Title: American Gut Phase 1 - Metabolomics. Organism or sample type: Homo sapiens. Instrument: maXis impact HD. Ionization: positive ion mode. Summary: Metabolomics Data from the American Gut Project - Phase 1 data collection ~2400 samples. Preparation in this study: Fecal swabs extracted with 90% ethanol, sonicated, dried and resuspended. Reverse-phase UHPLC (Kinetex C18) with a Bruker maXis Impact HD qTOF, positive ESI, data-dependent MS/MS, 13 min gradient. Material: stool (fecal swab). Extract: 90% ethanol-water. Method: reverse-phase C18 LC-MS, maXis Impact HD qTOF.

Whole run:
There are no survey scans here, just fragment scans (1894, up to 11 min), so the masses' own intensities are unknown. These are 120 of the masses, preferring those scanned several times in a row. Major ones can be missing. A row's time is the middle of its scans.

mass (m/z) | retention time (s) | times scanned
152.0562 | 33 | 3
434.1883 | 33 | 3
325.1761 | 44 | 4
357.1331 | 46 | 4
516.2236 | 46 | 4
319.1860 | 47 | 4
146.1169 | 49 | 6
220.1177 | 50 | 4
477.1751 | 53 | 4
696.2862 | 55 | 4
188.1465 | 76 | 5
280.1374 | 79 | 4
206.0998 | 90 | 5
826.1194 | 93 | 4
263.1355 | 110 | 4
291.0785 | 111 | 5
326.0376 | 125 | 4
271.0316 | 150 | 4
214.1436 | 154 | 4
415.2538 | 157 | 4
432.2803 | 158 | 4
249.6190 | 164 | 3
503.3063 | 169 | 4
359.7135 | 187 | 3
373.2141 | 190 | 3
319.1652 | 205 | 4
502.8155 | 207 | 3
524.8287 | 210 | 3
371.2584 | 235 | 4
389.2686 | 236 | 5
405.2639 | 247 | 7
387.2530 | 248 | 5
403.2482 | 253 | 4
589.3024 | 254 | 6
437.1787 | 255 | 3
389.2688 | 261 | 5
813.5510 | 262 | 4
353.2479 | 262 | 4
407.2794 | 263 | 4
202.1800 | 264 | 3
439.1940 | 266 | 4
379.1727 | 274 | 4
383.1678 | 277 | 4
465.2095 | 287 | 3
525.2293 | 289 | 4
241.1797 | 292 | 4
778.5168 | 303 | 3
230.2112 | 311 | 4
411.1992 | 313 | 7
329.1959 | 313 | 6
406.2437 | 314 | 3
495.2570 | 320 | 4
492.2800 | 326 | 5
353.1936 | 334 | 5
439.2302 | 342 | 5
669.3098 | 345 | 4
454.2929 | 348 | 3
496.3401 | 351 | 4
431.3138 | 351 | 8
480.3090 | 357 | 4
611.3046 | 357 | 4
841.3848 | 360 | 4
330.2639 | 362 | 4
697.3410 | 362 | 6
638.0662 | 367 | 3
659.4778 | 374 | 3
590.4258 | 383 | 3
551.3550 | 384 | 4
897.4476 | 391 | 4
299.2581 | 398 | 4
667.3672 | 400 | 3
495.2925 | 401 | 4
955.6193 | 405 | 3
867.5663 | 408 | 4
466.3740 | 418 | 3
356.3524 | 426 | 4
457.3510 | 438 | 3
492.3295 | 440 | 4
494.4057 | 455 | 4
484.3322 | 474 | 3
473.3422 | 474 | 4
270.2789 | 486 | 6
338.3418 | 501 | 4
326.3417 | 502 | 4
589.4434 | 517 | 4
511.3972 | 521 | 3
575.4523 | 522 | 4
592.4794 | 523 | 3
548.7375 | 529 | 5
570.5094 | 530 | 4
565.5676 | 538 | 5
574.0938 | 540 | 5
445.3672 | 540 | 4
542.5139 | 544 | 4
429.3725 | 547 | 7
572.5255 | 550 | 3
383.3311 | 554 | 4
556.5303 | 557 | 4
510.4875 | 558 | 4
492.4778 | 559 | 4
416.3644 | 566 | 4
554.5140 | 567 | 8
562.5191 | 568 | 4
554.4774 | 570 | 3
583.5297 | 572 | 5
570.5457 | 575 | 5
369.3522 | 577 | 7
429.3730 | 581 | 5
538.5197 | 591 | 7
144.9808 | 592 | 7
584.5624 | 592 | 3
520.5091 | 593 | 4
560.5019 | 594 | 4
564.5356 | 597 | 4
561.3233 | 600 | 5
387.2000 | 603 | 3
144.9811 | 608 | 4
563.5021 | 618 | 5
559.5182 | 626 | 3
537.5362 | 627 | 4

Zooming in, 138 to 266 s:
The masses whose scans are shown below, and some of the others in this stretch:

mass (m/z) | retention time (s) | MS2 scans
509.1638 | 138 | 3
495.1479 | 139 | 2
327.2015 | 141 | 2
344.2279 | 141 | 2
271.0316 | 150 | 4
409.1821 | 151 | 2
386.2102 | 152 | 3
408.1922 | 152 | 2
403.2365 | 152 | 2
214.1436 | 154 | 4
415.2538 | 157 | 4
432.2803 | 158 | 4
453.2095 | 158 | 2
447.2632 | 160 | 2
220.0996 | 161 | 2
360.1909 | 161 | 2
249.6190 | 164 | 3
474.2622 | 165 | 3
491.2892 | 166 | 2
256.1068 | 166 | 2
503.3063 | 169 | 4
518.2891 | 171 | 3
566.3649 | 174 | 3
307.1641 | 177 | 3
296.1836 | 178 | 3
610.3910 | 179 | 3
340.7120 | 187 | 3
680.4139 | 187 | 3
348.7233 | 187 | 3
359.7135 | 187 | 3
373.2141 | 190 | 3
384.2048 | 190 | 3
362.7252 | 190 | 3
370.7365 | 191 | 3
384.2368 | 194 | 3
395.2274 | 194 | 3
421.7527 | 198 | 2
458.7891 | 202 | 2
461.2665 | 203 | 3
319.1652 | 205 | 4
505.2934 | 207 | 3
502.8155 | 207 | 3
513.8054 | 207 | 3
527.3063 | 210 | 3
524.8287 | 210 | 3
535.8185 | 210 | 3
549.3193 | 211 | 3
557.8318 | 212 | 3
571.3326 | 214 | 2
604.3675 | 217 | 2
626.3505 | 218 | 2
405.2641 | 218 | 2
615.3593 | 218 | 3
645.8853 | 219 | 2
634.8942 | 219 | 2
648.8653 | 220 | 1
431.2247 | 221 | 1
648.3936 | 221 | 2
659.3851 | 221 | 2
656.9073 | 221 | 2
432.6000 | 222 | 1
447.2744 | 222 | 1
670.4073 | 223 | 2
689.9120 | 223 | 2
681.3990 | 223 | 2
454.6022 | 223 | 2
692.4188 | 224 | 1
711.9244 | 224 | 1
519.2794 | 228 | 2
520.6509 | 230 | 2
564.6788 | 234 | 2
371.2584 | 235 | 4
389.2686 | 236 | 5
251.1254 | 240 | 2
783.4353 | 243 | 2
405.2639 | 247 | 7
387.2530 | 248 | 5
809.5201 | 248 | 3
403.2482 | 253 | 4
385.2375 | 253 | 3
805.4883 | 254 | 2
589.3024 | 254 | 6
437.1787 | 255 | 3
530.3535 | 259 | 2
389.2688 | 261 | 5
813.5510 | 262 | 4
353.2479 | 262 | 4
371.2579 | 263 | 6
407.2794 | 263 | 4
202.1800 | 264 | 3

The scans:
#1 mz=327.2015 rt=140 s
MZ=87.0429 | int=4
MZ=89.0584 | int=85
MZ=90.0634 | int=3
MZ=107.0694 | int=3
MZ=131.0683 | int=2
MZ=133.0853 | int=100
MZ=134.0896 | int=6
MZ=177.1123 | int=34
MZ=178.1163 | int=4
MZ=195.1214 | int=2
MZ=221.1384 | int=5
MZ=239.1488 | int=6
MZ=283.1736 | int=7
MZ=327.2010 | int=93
heptaethylene glycol, OCCOCCOCCOCCOCCOCCOCCO; C14H30O8, [M+H]+. No standard was run. Confidence 0.96. Class: Organooxygen compounds.
Annotated peaks: 87.0429 = C4H7O2+; 89.0584 = C4H9O2+ (piece *CCOCCO); 133.0853 = C6H13O3+ (piece *CCOCCOCCO); 177.1123 = C8H17O4+ (piece *CCOCCOCCOCCO); 221.1384 = C10H21O5+ (piece *CCOCCOCCOCCOCCO); 239.1488 = C10H23O6+ (piece *OCCOCCOCCOCCOCCO); 283.1736 = C12H27O7+ (C2H4O lost); 327.2010 = C14H31O8+ precursor
Possible structures for C14H30O8 [M+H]+ (probability): heptaethylene glycol, OCCOCCOCCOCCOCCOCCOCCO, p=96%; other, p=4%

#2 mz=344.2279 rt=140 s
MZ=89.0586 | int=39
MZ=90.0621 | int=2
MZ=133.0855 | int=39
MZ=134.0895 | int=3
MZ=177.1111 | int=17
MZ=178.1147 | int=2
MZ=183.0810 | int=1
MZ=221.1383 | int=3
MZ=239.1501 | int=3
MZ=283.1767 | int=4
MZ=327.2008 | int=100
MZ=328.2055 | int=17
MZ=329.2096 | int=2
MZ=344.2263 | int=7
Appears at about the same time as scan 1, and the two masses fit one molecule, C14H30O8, as [M+H]+ there and [M+NH4]+ here. heptaethylene glycol, OCCOCCOCCOCCOCCOCCOCCO; C14H30O8, [M+NH4]+. No standard was run. Confidence 0.97.
Annotated peaks: 89.0586 = C4H9O2+ (piece *CCOCCO); 133.0855 = C6H13O3+ (piece *CCOCCOCCO); 177.1111 = C8H17O4+ (piece *CCOCCOCCOCCO); 327.2008 = C14H31O8+ (NH3 lost); 344.2263 = C14H34NO8+ precursor
Possible structures for C14H30O8 [M+NH4]+ (probability): heptaethylene glycol, OCCOCCOCCOCCOCCOCCOCCO, p=97%; other, p=3%

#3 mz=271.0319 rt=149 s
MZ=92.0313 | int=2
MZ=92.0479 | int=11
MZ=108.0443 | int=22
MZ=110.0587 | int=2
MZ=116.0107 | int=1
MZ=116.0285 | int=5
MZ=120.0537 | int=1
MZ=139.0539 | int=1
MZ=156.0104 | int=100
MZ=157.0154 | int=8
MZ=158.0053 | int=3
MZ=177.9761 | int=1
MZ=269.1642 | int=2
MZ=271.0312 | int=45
Putatively sulfamethizole (C9H10N4O2S2, [M+H]+): Cc1nnc(NS(=O)(=O)c2ccc(N)cc2)s1.
Annotated peaks: 108.0443 = C6H6NO+; 156.0104 = C6H6NO2S+ (piece *S(=O)(=O)c1ccc(N)cc1); 271.0312 = C9H11N4O2S2+ precursor

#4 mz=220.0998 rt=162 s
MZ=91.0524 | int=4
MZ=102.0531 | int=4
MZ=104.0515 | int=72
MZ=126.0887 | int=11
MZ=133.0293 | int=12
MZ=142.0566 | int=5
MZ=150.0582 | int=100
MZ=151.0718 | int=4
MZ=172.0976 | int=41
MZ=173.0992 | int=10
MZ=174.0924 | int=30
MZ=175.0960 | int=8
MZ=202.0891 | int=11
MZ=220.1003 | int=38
Best ion formula, uncertain: C9H18NO3S+. The call may need more than this one scan. Confidence 0.59.
Annotated peaks: 104.0515 = C4H10NS+; 150.0582 = C5H12NO2S+ (C4H6O lost); 202.0891 = C9H16NO2S+ (H2O lost); 220.1003 = C9H18NO3S+ precursor

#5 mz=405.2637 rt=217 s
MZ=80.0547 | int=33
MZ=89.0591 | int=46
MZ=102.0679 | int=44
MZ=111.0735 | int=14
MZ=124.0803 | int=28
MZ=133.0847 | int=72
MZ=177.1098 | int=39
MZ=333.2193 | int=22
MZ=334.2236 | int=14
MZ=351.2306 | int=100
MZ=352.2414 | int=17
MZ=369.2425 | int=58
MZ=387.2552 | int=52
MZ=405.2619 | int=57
Likely formula C24H36O5 ([M+H]+, ion C24H37O5+). Confidence 0.73. Class: Steroids and steroid derivatives.
Annotated peaks: 333.2193 = C24H29O+; 351.2306 = C24H31O2+ (3 H2O lost); 369.2425 = C24H33O3+ (2 H2O lost); 405.2619 = C24H37O5+ precursor
Possible structures for C24H36O5 [M+H]+ (probability): 3alpha,12alpha-Dihydroxy-6-oxo-5beta-chol-7-en-24-oic Acid, CC(CCC(=O)O)C1CCC2C3=CC(=O)C4CC(O)CCC4(C)C3CC(O)C21C, p=14%; CC(CCC(=O)O)C1CC(=O)C2=C3CCC4CC(O)CCC4(C)C3CC(O)C21C, p=10%; 3alpha-Hydroxy-1,7-dioxo-5beta-cholan-24-oic Acid, CC(CCC(=O)O)C1CCC2C3C(=O)CC4CC(O)CC(=O)C4(C)C3CCC12C, p=5%; other, p=71%

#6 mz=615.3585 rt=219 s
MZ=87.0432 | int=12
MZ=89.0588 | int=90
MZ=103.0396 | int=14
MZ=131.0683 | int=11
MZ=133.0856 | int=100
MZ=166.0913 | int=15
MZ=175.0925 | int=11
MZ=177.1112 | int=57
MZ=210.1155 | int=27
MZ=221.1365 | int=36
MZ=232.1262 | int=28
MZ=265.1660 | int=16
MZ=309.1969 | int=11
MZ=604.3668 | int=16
Best ion formula, uncertain: C28H55O14+. This ion alone may not settle the call. Confidence 0.84.
Annotated peaks: 87.0432 = C4H7O2+; 89.0588 = C4H9O2+; 133.0856 = C6H13O3+; 177.1112 = C8H17O4+

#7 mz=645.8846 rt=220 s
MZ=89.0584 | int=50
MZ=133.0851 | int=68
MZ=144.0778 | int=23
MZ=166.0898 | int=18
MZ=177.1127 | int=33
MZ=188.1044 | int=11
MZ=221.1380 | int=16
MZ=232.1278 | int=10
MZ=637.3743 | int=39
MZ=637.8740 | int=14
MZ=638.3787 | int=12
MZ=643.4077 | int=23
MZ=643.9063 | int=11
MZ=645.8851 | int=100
Fragments with one fitting formula: 133.0851 C6H13O3+.

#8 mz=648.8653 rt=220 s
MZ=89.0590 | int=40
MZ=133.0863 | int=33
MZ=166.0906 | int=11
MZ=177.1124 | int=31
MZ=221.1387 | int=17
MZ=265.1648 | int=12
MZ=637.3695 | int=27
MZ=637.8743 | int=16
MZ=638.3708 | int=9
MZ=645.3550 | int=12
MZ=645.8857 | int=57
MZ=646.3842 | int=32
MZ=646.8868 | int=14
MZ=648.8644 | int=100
Fragments with one fitting formula: 89.0590 C4H9O2+.

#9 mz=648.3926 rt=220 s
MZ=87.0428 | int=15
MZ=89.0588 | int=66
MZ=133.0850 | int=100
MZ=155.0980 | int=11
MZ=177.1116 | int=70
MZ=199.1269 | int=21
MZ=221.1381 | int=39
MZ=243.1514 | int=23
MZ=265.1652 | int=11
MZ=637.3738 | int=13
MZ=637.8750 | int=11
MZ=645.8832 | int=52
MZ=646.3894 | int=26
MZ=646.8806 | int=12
Best ion formula, uncertain: C32H58NO12+. A better scan would help confirm this. Confidence 0.76.
Annotated peaks: 87.0428 = C4H7O2+; 89.0588 = C4H9O2+; 133.0850 = C6H13O3+; 177.1116 = C8H17O4+; 221.1381 = C10H21O5+

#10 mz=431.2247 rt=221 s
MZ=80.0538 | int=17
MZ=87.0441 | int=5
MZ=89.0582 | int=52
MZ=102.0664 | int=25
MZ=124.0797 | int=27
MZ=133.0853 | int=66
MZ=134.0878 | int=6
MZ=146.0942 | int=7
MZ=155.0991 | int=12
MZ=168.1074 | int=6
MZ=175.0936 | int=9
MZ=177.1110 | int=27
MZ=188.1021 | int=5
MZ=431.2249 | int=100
Likely formula C19H36O9 ([M+Na]+, ion C19H36NaO9+). This ion alone may not settle the call. Confidence 0.87.
Annotated peaks: 87.0441 = C4H7O2+; 133.0853 = C6H13O3+; 177.1110 = C8H17O4+; 431.2249 = C19H36NaO9+ precursor

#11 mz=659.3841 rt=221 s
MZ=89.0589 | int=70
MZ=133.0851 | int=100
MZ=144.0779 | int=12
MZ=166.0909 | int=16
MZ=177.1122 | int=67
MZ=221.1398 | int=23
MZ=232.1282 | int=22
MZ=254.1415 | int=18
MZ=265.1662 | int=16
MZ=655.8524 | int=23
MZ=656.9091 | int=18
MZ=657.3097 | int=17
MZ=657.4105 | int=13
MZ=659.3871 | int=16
Best ion formula, uncertain: C32H51N8O7+. The call may need more than this one scan. Confidence 0.65.
Annotated peaks: 232.1282 = C9H18N3O4+; 265.1662 = C15H23NO3+•; 659.3871 = C32H51N8O7+ precursor
Possible structures for C32H50N8O7 [M+H]+ (probability): CC(C)CC(NC(=O)C(Cc1cnc[nH]1)NC(=O)C(N)C(C)C)C(=O)N1CCCC1C(=O)N1CCCC1C(=O)N1CCCC1C(=O)O, p=18%; CCC(C)C(NC(=O)C(Cc1cnc[nH]1)NC(=O)C(N)C(C)C)C(=O)N1CCCC1C(=O)N1CCCC1C(=O)N1CCCC1C(=O)O (in silico), p=3%; other, p=79%

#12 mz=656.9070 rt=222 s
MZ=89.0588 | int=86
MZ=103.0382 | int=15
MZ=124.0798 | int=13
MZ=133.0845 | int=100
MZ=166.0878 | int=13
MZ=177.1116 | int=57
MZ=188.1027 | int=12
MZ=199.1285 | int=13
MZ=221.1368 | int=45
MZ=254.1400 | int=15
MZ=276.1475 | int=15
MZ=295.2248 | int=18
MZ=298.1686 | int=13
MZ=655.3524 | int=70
Fragments with one fitting formula: 103.0382 C4H7O3+, 89.0588 C4H9O2+.

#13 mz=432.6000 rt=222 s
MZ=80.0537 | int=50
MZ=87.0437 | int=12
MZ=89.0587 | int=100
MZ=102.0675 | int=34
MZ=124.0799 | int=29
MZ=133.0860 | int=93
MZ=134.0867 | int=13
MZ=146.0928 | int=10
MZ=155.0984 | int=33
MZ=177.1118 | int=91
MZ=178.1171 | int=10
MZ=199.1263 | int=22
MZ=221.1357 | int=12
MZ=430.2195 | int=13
Fragments with one fitting formula: 133.0860 C6H13O3+, 87.0437 C4H7O2+.

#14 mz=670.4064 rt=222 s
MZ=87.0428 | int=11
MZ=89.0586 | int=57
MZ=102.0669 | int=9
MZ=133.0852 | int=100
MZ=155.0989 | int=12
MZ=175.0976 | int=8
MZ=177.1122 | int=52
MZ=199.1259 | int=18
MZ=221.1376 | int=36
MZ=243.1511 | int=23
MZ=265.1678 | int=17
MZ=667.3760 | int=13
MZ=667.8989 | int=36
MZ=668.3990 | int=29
Fragments with one fitting formula: 133.0852 C6H13O3+.

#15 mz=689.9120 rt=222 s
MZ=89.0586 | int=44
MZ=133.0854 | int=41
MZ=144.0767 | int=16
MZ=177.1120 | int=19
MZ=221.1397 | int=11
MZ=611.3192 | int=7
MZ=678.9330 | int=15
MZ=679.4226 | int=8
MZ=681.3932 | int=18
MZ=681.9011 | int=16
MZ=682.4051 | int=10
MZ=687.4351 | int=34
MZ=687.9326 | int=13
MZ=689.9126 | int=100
Fragments with one fitting formula: 133.0854 C6H13O3+.

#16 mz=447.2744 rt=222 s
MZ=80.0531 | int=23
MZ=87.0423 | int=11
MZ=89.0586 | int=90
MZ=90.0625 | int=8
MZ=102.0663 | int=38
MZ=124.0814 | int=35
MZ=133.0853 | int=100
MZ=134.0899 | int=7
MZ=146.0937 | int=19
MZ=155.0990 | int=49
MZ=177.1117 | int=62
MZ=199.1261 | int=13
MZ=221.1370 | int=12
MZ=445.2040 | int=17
Best ion formula, uncertain: C26H39O6+. This ion alone may not settle the call. Confidence 0.70.

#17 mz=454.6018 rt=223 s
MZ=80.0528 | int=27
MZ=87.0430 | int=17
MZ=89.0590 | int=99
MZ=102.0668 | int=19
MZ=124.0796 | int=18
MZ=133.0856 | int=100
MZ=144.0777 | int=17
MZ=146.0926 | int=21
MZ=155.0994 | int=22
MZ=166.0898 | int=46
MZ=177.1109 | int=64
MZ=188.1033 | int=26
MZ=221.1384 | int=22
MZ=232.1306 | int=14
Fragments with one fitting formula: 133.0856 C6H13O3+, 89.0590 C4H9O2+.

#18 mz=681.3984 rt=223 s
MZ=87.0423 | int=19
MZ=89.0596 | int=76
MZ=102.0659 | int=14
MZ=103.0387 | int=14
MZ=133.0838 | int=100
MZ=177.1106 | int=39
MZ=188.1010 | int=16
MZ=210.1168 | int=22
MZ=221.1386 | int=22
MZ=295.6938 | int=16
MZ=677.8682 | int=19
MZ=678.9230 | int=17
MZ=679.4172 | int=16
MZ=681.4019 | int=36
Fragments with one fitting formula: 103.0387 C4H7O3+, 102.0659 C3H8N3O+, 89.0596 C4H9O2+.

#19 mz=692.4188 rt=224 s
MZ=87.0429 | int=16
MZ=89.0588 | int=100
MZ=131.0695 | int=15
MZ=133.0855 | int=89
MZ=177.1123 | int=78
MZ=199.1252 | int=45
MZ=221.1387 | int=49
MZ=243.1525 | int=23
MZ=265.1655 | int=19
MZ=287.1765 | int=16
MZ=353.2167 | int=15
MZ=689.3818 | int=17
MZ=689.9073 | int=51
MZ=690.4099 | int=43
Best ion formula, uncertain: C34H62NO13+. A better scan would help confirm this. Confidence 0.88.
Annotated peaks: 87.0429 = C4H7O2+; 89.0588 = C4H9O2+; 131.0695 = C6H11O3+; 133.0855 = C6H13O3+; 177.1123 = C8H17O4+; 265.1655 = C15H23NO3+•; 353.2167 = C16H33O8+

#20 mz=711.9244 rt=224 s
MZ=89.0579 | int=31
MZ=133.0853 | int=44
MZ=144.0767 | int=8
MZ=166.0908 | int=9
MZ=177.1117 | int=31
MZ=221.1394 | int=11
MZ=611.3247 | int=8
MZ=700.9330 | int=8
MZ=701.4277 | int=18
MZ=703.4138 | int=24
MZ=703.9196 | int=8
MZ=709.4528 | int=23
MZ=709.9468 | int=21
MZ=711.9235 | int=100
Fragments with one fitting formula: 133.0853 C6H13O3+.

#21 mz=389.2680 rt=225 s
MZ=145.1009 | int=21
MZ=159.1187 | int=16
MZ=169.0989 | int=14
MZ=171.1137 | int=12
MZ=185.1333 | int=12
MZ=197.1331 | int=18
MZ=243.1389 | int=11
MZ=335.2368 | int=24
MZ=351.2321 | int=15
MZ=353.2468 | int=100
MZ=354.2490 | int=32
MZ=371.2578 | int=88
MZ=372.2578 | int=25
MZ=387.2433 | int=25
Ion formula C24H37O4+; adduct and structure open. Confidence 0.97. Class: Steroids and steroid derivatives. A better scan would help confirm this.
Annotated peaks: 145.1009 = C11H13+; 335.2368 = C24H31O+ (3 H2O lost); 353.2468 = C24H33O2+ (2 H2O lost); 371.2578 = C24H35O3+ (H2O lost)
Possible structures for C24H36O4 [M+H]+ (probability): 3,12-Diketocholanic acid, CC(CCC(=O)O)C1CCC2C3CCC4CC(=O)CCC4(C)C3CC(=O)C12C, p=22%; 3,11-Dioxo-5beta-cholan-24-oic Acid, CC(CCC(=O)O)C1CCC2C3CCC4CC(=O)CCC4(C)C3C(=O)CC12C, p=4%; 3beta-Hydroxy-19-oxochol-5-en-24-oic Acid, CC(CCC(=O)O)C1CCC2C3CC=C4CC(O)CCC4(C=O)C3CCC12C, p=4%; other, p=70%

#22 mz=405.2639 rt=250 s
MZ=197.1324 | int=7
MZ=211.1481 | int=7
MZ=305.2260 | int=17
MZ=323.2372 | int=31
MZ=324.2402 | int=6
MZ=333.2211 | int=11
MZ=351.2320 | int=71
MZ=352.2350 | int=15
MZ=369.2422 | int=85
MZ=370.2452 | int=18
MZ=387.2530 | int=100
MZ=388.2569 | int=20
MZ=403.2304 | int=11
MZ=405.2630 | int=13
Neutral formula C24H36O5 ([M+H]+); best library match 3a-7,12-diketo-cholanic-acid, SMILES CC(CCC(=O)O)C1CCC2C3C(=O)CC4CC(O)CCC4(C)C3CC(=O)C12C. Regioisomers cannot be ruled out by MS2. Compound class: Lipids and lipid-like molecules > Steroids and steroid derivatives.
Annotated peaks: 197.1324 = C15H17+; 211.1481 = C16H19+; 305.2260 = C23H29+; 333.2211 = C24H29O+; 369.2422 = C24H33O3+ (2 H2O lost); 387.2530 = C24H35O4+ (H2O lost); 405.2630 = C24H37O5+ precursor

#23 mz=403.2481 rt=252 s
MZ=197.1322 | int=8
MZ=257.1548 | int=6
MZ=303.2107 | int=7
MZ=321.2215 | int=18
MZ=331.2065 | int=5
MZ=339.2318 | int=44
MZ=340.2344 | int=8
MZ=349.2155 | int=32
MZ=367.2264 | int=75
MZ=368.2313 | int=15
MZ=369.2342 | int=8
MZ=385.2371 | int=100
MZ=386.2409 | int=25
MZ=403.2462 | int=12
[M+H]+ of Dehydrocholic acid (C24H34O5); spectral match. CC(CCC(=O)O)C1CCC2C3C(=O)CC4CC(=O)CCC4(C)C3CC(=O)C12C.
Annotated peaks: 197.1322 = C15H17+; 303.2107 = C23H27+; 339.2318 = C23H31O2+ (CH2O2 + H2O lost); 349.2155 = C24H29O2+ (3 H2O lost); 367.2264 = C24H31O3+ (2 H2O lost); 385.2371 = C24H33O4+ (H2O lost); 403.2462 = C24H35O5+ precursor

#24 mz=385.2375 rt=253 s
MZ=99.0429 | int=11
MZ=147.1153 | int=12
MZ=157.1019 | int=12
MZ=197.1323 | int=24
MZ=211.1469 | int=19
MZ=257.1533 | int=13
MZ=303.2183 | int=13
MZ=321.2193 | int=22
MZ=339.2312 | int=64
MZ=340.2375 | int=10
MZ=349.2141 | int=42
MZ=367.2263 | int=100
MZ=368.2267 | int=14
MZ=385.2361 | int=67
Appears at about the same time as scan 23, and the two masses fit one molecule, C24H34O5, as [M+H]+ there and [M+H-H2O]+ here. The ion is then C24H33O4+.
Annotated peaks: 99.0429 = C5H7O2+; 147.1153 = C11H15+; 197.1323 = C15H17+; 211.1469 = C16H19+; 257.1533 = C17H21O2+; 321.2193 = C23H29O+ (CH2O2 + H2O lost); 339.2312 = C23H31O2+ (CH2O2 lost); 349.2141 = C24H29O2+ (2 H2O lost); 367.2263 = C24H31O3+ (H2O lost); 385.2361 = C24H33O4+ precursor
Possible structures for C24H34O5 [M+H-H2O]+ (probability): Dehydrocholic acid, CC(CCC(=O)O)C1CCC2C3C(=O)CC4CC(=O)CCC4(C)C3CC(=O)C12C, p=20%; 3,12,15-Trioxo-5beta-cholan-24-oic Acid, CC(CCC(=O)O)C1CC(=O)C2C3CCC4CC(=O)CCC4(C)C3CC(=O)C12C, p=7%; other, p=73%

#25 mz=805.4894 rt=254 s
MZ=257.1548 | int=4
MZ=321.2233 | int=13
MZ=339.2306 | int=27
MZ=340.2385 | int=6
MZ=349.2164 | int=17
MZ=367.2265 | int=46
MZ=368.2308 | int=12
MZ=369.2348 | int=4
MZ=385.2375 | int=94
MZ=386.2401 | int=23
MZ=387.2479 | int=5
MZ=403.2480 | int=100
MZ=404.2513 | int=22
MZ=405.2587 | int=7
Appears at about the same time as scan 23, and the two masses fit one molecule, C24H34O5, as [M+H]+ there and [2M+H]+ here. That would make the ion C48H69O10+.
Annotated peaks: 339.2306 = C23H31O2+; 367.2265 = C24H31O3+; 385.2375 = C24H33O4+; 403.2480 = C24H35O5+

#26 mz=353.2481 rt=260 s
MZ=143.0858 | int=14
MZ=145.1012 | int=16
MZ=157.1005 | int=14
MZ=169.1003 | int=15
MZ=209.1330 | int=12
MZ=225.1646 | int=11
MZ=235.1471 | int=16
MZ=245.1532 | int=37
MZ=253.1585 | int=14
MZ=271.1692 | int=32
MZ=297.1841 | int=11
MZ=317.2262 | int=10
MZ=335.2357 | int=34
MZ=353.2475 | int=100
Ion formula C24H33O2+; adduct and structure open. Possibly formed in the source. Confidence 1.00.
Annotated peaks: 143.0858 = C11H11+; 145.1012 = C11H13+; 157.1005 = C12H13+; 169.1003 = C13H13+; 235.1471 = C18H19+; 245.1532 = C16H21O2+; 253.1585 = C18H21O+; 271.1692 = C18H23O2+ (C6H10 lost); 297.1841 = C20H25O2+ (C4H8 lost); 317.2262 = C24H29+ (2 H2O lost); 335.2357 = C24H31O+ (H2O lost); 353.2475 = C24H33O2+ precursor

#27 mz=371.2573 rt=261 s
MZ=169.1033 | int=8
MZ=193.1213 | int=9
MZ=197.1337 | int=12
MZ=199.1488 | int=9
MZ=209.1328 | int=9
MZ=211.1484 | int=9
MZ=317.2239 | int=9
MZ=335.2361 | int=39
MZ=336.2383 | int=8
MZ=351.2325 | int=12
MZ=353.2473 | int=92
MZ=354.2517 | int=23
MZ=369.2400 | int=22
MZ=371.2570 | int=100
Ion formula C24H35O3+; adduct and structure open. Confidence 1.00. Class: Steroids and steroid derivatives. Possibly formed in the source.
Annotated peaks: 193.1213 = C12H17O2+; 317.2239 = C24H29+ (3 H2O lost); 335.2361 = C24H31O+ (2 H2O lost); 353.2473 = C24H33O2+ (H2O lost); 371.2570 = C24H35O3+ precursor

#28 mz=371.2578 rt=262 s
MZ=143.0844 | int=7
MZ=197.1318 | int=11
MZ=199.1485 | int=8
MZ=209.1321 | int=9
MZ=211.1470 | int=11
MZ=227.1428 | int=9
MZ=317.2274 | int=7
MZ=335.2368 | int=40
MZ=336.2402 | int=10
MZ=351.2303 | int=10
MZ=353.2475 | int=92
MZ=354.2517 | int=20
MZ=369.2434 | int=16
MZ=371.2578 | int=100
Ion formula C24H35O3+; adduct and structure open. Confidence 1.00. Class: Steroids and steroid derivatives. Possibly formed in the source.
Annotated peaks: 143.0844 = C11H11+; 197.1318 = C15H17+; 209.1321 = C16H17+; 211.1470 = C16H19+; 227.1428 = C16H19O+; 335.2368 = C24H31O+ (2 H2O lost); 353.2475 = C24H33O2+ (H2O lost); 371.2578 = C24H35O3+ precursor

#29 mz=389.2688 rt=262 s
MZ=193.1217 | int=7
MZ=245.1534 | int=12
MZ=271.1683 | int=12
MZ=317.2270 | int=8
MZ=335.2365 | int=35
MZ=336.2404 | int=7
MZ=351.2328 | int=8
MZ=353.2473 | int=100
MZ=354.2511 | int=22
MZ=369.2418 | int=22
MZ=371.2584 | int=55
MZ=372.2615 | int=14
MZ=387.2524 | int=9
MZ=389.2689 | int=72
Ion formula C24H37O4+; adduct and structure open. Confidence 1.00. Class: Steroids and steroid derivatives. Possibly formed in the source.
Annotated peaks: 193.1217 = C12H17O2+; 245.1534 = C16H21O2+; 271.1683 = C18H23O2+; 335.2365 = C24H31O+ (3 H2O lost); 353.2473 = C24H33O2+ (2 H2O lost); 389.2689 = C24H37O4+ precursor

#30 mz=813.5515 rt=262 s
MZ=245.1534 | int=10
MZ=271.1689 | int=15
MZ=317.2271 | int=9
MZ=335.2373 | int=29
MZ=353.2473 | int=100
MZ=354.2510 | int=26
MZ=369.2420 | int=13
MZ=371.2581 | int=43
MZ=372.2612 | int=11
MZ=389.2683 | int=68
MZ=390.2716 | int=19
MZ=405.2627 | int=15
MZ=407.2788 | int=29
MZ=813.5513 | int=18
Ion formula C48H77O10+; adduct and structure open. Confidence 1.00. Class: Steroids and steroid derivatives.
Annotated peaks: 245.1534 = C16H21O2+; 271.1689 = C18H23O2+; 353.2473 = C24H33O2+; 369.2420 = C24H33O3+; 371.2581 = C24H35O3+; 389.2683 = C24H37O4+; 405.2627 = C24H37O5+; 407.2788 = C24H39O5+; 813.5513 = C48H77O10+ precursor

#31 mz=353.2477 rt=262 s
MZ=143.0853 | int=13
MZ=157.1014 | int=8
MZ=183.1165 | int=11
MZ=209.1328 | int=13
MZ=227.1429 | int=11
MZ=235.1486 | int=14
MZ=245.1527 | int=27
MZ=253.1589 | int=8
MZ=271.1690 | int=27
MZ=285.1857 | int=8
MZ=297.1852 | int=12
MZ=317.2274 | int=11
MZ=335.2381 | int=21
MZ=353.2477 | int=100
Ion formula C24H33O2+; adduct and structure open. Possibly formed in the source. Confidence 1.00.
Annotated peaks: 143.0853 = C11H11+; 157.1014 = C12H13+; 183.1165 = C14H15+; 227.1429 = C16H19O+; 245.1527 = C16H21O2+; 271.1690 = C18H23O2+ (C6H10 lost); 353.2477 = C24H33O2+ precursor

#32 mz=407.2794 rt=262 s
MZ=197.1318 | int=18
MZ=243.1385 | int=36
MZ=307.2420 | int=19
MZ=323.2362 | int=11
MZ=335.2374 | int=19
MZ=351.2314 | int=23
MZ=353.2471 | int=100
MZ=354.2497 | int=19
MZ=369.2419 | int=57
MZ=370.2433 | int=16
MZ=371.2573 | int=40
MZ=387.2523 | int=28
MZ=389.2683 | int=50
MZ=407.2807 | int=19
Ion formula C24H39O5+; adduct and structure open. Confidence 1.00. Class: Steroids and steroid derivatives. Possibly formed in the source.
Annotated peaks: 197.1318 = C15H17+; 307.2420 = C23H31+; 323.2362 = C23H31O+; 353.2471 = C24H33O2+ (3 H2O lost); 371.2573 = C24H35O3+ (2 H2O lost); 389.2683 = C24H37O4+ (H2O lost); 407.2807 = C24H39O5+ precursor

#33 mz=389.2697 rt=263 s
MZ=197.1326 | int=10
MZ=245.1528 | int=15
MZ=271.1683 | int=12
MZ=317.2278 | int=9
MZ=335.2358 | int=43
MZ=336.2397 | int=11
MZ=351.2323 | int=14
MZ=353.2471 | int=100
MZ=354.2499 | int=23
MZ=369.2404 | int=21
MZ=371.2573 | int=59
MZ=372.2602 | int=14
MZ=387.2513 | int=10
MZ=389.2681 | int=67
Ion formula C24H37O4+; adduct and structure open. Confidence 1.00. Class: Steroids and steroid derivatives. Possibly formed in the source.
Annotated peaks: 197.1326 = C15H17+; 245.1528 = C16H21O2+; 271.1683 = C18H23O2+; 335.2358 = C24H31O+ (3 H2O lost); 353.2471 = C24H33O2+ (2 H2O lost); 371.2573 = C24H35O3+ (H2O lost); 389.2681 = C24H37O4+ precursor

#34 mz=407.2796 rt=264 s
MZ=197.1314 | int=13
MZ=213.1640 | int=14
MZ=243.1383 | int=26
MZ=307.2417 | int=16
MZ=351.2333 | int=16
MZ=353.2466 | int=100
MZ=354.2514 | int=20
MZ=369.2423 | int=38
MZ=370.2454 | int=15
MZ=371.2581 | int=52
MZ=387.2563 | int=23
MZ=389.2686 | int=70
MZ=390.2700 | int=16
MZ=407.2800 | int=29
Ion formula C24H39O5+; adduct and structure open. Confidence 1.00. Class: Steroids and steroid derivatives. Possibly formed in the source.
Annotated peaks: 197.1314 = C15H17+; 307.2417 = C23H31+; 353.2466 = C24H33O2+ (3 H2O lost); 371.2581 = C24H35O3+ (2 H2O lost); 389.2686 = C24H37O4+ (H2O lost); 407.2800 = C24H39O5+ precursor

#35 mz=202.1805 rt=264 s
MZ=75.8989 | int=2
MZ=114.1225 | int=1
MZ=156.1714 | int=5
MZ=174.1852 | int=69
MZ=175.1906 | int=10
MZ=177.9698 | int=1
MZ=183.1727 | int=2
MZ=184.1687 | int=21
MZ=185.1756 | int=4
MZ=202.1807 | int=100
Likely formula C11H23NO2 ([M+H]+, ion C11H24NO2+). Confidence 0.97.
Annotated peaks: 174.1852 = C10H24NO+ (CO lost); 184.1687 = C11H22NO+ (H2O lost); 202.1807 = C11H24NO2+ precursor
Possible structures for C11H23NO2 [M+H]+ (probability): CCCCCCCCN(C=O)CCO (in silico), p=18%; other, p=82%

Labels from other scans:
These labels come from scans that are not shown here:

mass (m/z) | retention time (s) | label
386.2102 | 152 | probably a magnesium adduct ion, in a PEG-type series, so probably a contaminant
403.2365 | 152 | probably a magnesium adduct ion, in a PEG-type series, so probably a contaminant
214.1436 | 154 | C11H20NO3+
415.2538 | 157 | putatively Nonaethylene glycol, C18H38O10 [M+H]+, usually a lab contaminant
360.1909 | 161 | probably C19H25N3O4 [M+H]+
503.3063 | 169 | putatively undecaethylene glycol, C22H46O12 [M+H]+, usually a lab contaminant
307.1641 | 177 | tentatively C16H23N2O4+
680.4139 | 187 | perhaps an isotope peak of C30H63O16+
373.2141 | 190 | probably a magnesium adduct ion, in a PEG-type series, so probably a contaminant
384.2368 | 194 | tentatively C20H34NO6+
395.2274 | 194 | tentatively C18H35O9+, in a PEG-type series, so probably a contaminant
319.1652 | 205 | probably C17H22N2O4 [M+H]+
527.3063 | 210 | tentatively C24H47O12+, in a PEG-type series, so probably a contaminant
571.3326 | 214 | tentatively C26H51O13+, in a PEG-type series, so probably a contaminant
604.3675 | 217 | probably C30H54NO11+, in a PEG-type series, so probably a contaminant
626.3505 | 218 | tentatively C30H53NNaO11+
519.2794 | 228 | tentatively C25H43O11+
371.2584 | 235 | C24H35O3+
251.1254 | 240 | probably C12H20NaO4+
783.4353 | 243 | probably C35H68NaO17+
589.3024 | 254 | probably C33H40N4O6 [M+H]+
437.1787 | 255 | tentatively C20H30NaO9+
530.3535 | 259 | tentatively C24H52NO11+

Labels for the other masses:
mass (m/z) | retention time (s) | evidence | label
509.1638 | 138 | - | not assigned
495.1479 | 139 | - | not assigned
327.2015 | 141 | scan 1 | heptaethylene glycol, C14H30O8 [M+H]+, usually a lab contaminant
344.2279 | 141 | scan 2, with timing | probably [M+NH4]+ of the molecule that gives 327.2015 (heptaethylene glycol), usually a lab contaminant
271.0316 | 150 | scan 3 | putatively sulfamethizole, C9H10N4O2S2 [M+H]+, often an added standard
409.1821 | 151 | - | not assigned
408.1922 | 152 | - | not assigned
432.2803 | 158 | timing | probably [M+NH4]+ of the molecule that gives 415.2538 (putatively Nonaethylene glycol), usually a lab contaminant
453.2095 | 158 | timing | probably [M+K]+ of the molecule that gives 415.2538 (putatively Nonaethylene glycol), usually a lab contaminant
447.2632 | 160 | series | likely a PEG-type polymer or detergent, one of a series with steps of C2H4O
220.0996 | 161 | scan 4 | tentatively C9H18NO3S+
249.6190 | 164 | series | likely a PEG-type polymer or detergent, one of a series with steps of C2H4O
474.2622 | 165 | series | likely a PEG-type polymer or detergent, one of a series with steps of C2H4O
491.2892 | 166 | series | likely a PEG-type polymer or detergent, one of a series with steps of C2H4O
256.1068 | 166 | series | likely a PEG-type polymer or detergent, one of a series with steps of C2H4O
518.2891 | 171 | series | likely a PEG-type polymer or detergent, one of a series with steps of C2H4O
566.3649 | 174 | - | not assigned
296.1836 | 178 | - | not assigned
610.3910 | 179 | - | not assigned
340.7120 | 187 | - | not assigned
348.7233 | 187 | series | likely a PEG-type polymer or detergent, one of a series with steps of C2H4O
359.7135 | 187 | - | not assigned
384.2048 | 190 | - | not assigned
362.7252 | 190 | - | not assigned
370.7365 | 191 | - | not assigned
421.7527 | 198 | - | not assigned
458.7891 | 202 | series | likely a PEG-type polymer or detergent, one of a series with steps of C2H4O
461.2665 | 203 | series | likely a PEG-type polymer or detergent, one of a series with steps of C2H4O
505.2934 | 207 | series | likely a PEG-type polymer or detergent, one of a series with steps of C2H4O
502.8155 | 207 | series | likely a PEG-type polymer or detergent, one of a series with steps of C2H4O
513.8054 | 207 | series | likely a PEG-type polymer or detergent, one of a series with steps of C2H4O
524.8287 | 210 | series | likely a PEG-type polymer or detergent, one of a series with steps of C2H4O
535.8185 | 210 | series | likely a PEG-type polymer or detergent, one of a series with steps of C2H4O
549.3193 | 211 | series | likely a PEG-type polymer or detergent, one of a series with steps of C2H4O
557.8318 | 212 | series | likely a PEG-type polymer or detergent, one of a series with steps of C2H4O
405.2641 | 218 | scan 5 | probably C24H36O5 [M+H]+
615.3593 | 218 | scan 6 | tentatively C28H55O14+, in a PEG-type series, so probably a contaminant
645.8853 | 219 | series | likely a PEG-type polymer or detergent, one of a series with steps of C2H4O
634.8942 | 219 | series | likely a PEG-type polymer or detergent, one of a series with steps of C2H4O
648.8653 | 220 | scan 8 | not assigned
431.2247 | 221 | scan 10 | probably C19H36O9 [M+Na]+
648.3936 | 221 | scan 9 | tentatively C32H58NO12+, in a PEG-type series, so probably a contaminant
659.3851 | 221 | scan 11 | tentatively C32H51N8O7+
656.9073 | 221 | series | likely a PEG-type polymer or detergent, one of a series with steps of C2H4O
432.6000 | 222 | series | likely a PEG-type polymer or detergent, one of a series with steps of C2H4O
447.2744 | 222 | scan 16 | tentatively C26H39O6+, in a PEG-type series, so probably a contaminant
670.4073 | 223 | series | likely a PEG-type polymer or detergent, one of a series with steps of C2H4O
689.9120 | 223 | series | likely a PEG-type polymer or detergent, one of a series with steps of C2H4O
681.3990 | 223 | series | likely a PEG-type polymer or detergent, one of a series with steps of C2H4O
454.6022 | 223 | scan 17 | not assigned
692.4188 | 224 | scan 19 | tentatively C34H62NO13+, in a PEG-type series, so probably a contaminant
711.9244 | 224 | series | likely a PEG-type polymer or detergent, one of a series with steps of C2H4O
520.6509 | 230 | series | likely a PEG-type polymer or detergent, one of a series with steps of C2H4O
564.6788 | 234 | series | likely a PEG-type polymer or detergent, one of a series with steps of C2H4O
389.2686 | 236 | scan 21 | probably C24H37O4+
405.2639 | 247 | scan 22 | putatively 3a-7,12-diketo-cholanic-acid, C24H36O5 [M+H]+
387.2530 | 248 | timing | probably [M+H-H2O]+ of the molecule that gives 405.2639 (putatively 3a-7,12-diketo-cholanic-acid)
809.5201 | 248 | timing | probably [2M+H]+ of the molecule that gives 405.2639 (putatively 3a-7,12-diketo-cholanic-acid)
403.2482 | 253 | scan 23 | putatively Dehydrocholic acid, C24H34O5 [M+H]+
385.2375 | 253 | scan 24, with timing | probably [M+H-H2O]+ of the molecule that gives 403.2482 (putatively Dehydrocholic acid)
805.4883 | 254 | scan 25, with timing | probably [2M+H]+ of the molecule that gives 403.2482 (putatively Dehydrocholic acid)
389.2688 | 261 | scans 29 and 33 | C24H37O4+
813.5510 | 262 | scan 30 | C48H77O10+
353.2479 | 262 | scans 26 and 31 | C24H33O2+
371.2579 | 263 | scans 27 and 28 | C24H35O3+
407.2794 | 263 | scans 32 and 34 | C24H39O5+
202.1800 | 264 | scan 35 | probably C11H23NO2 [M+H]+

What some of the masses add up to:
- At 141 s, 2 masses probably come from one molecule, heptaethylene glycol (C14H30O8), usually a lab contaminant: 327.2015 [M+H]+ and 344.2279 [M+NH4]+.
- At 157 s, 3 masses probably come from one molecule, putatively Nonaethylene glycol (C18H38O10), usually a lab contaminant: 415.2538 [M+H]+, 432.2803 [M+NH4]+ and 453.2095 [M+K]+.
- At 247 s, 3 masses probably come from one molecule, putatively 3a-7,12-diketo-cholanic-acid (C24H36O5): 405.2639 [M+H]+, 387.2530 [M+H-H2O]+ and 809.5201 [2M+H]+.
- At 253 s, 3 masses probably come from one molecule, putatively Dehydrocholic acid (C24H34O5): 403.2482 [M+H]+, 385.2375 [M+H-H2O]+ and 805.4883 [2M+H]+.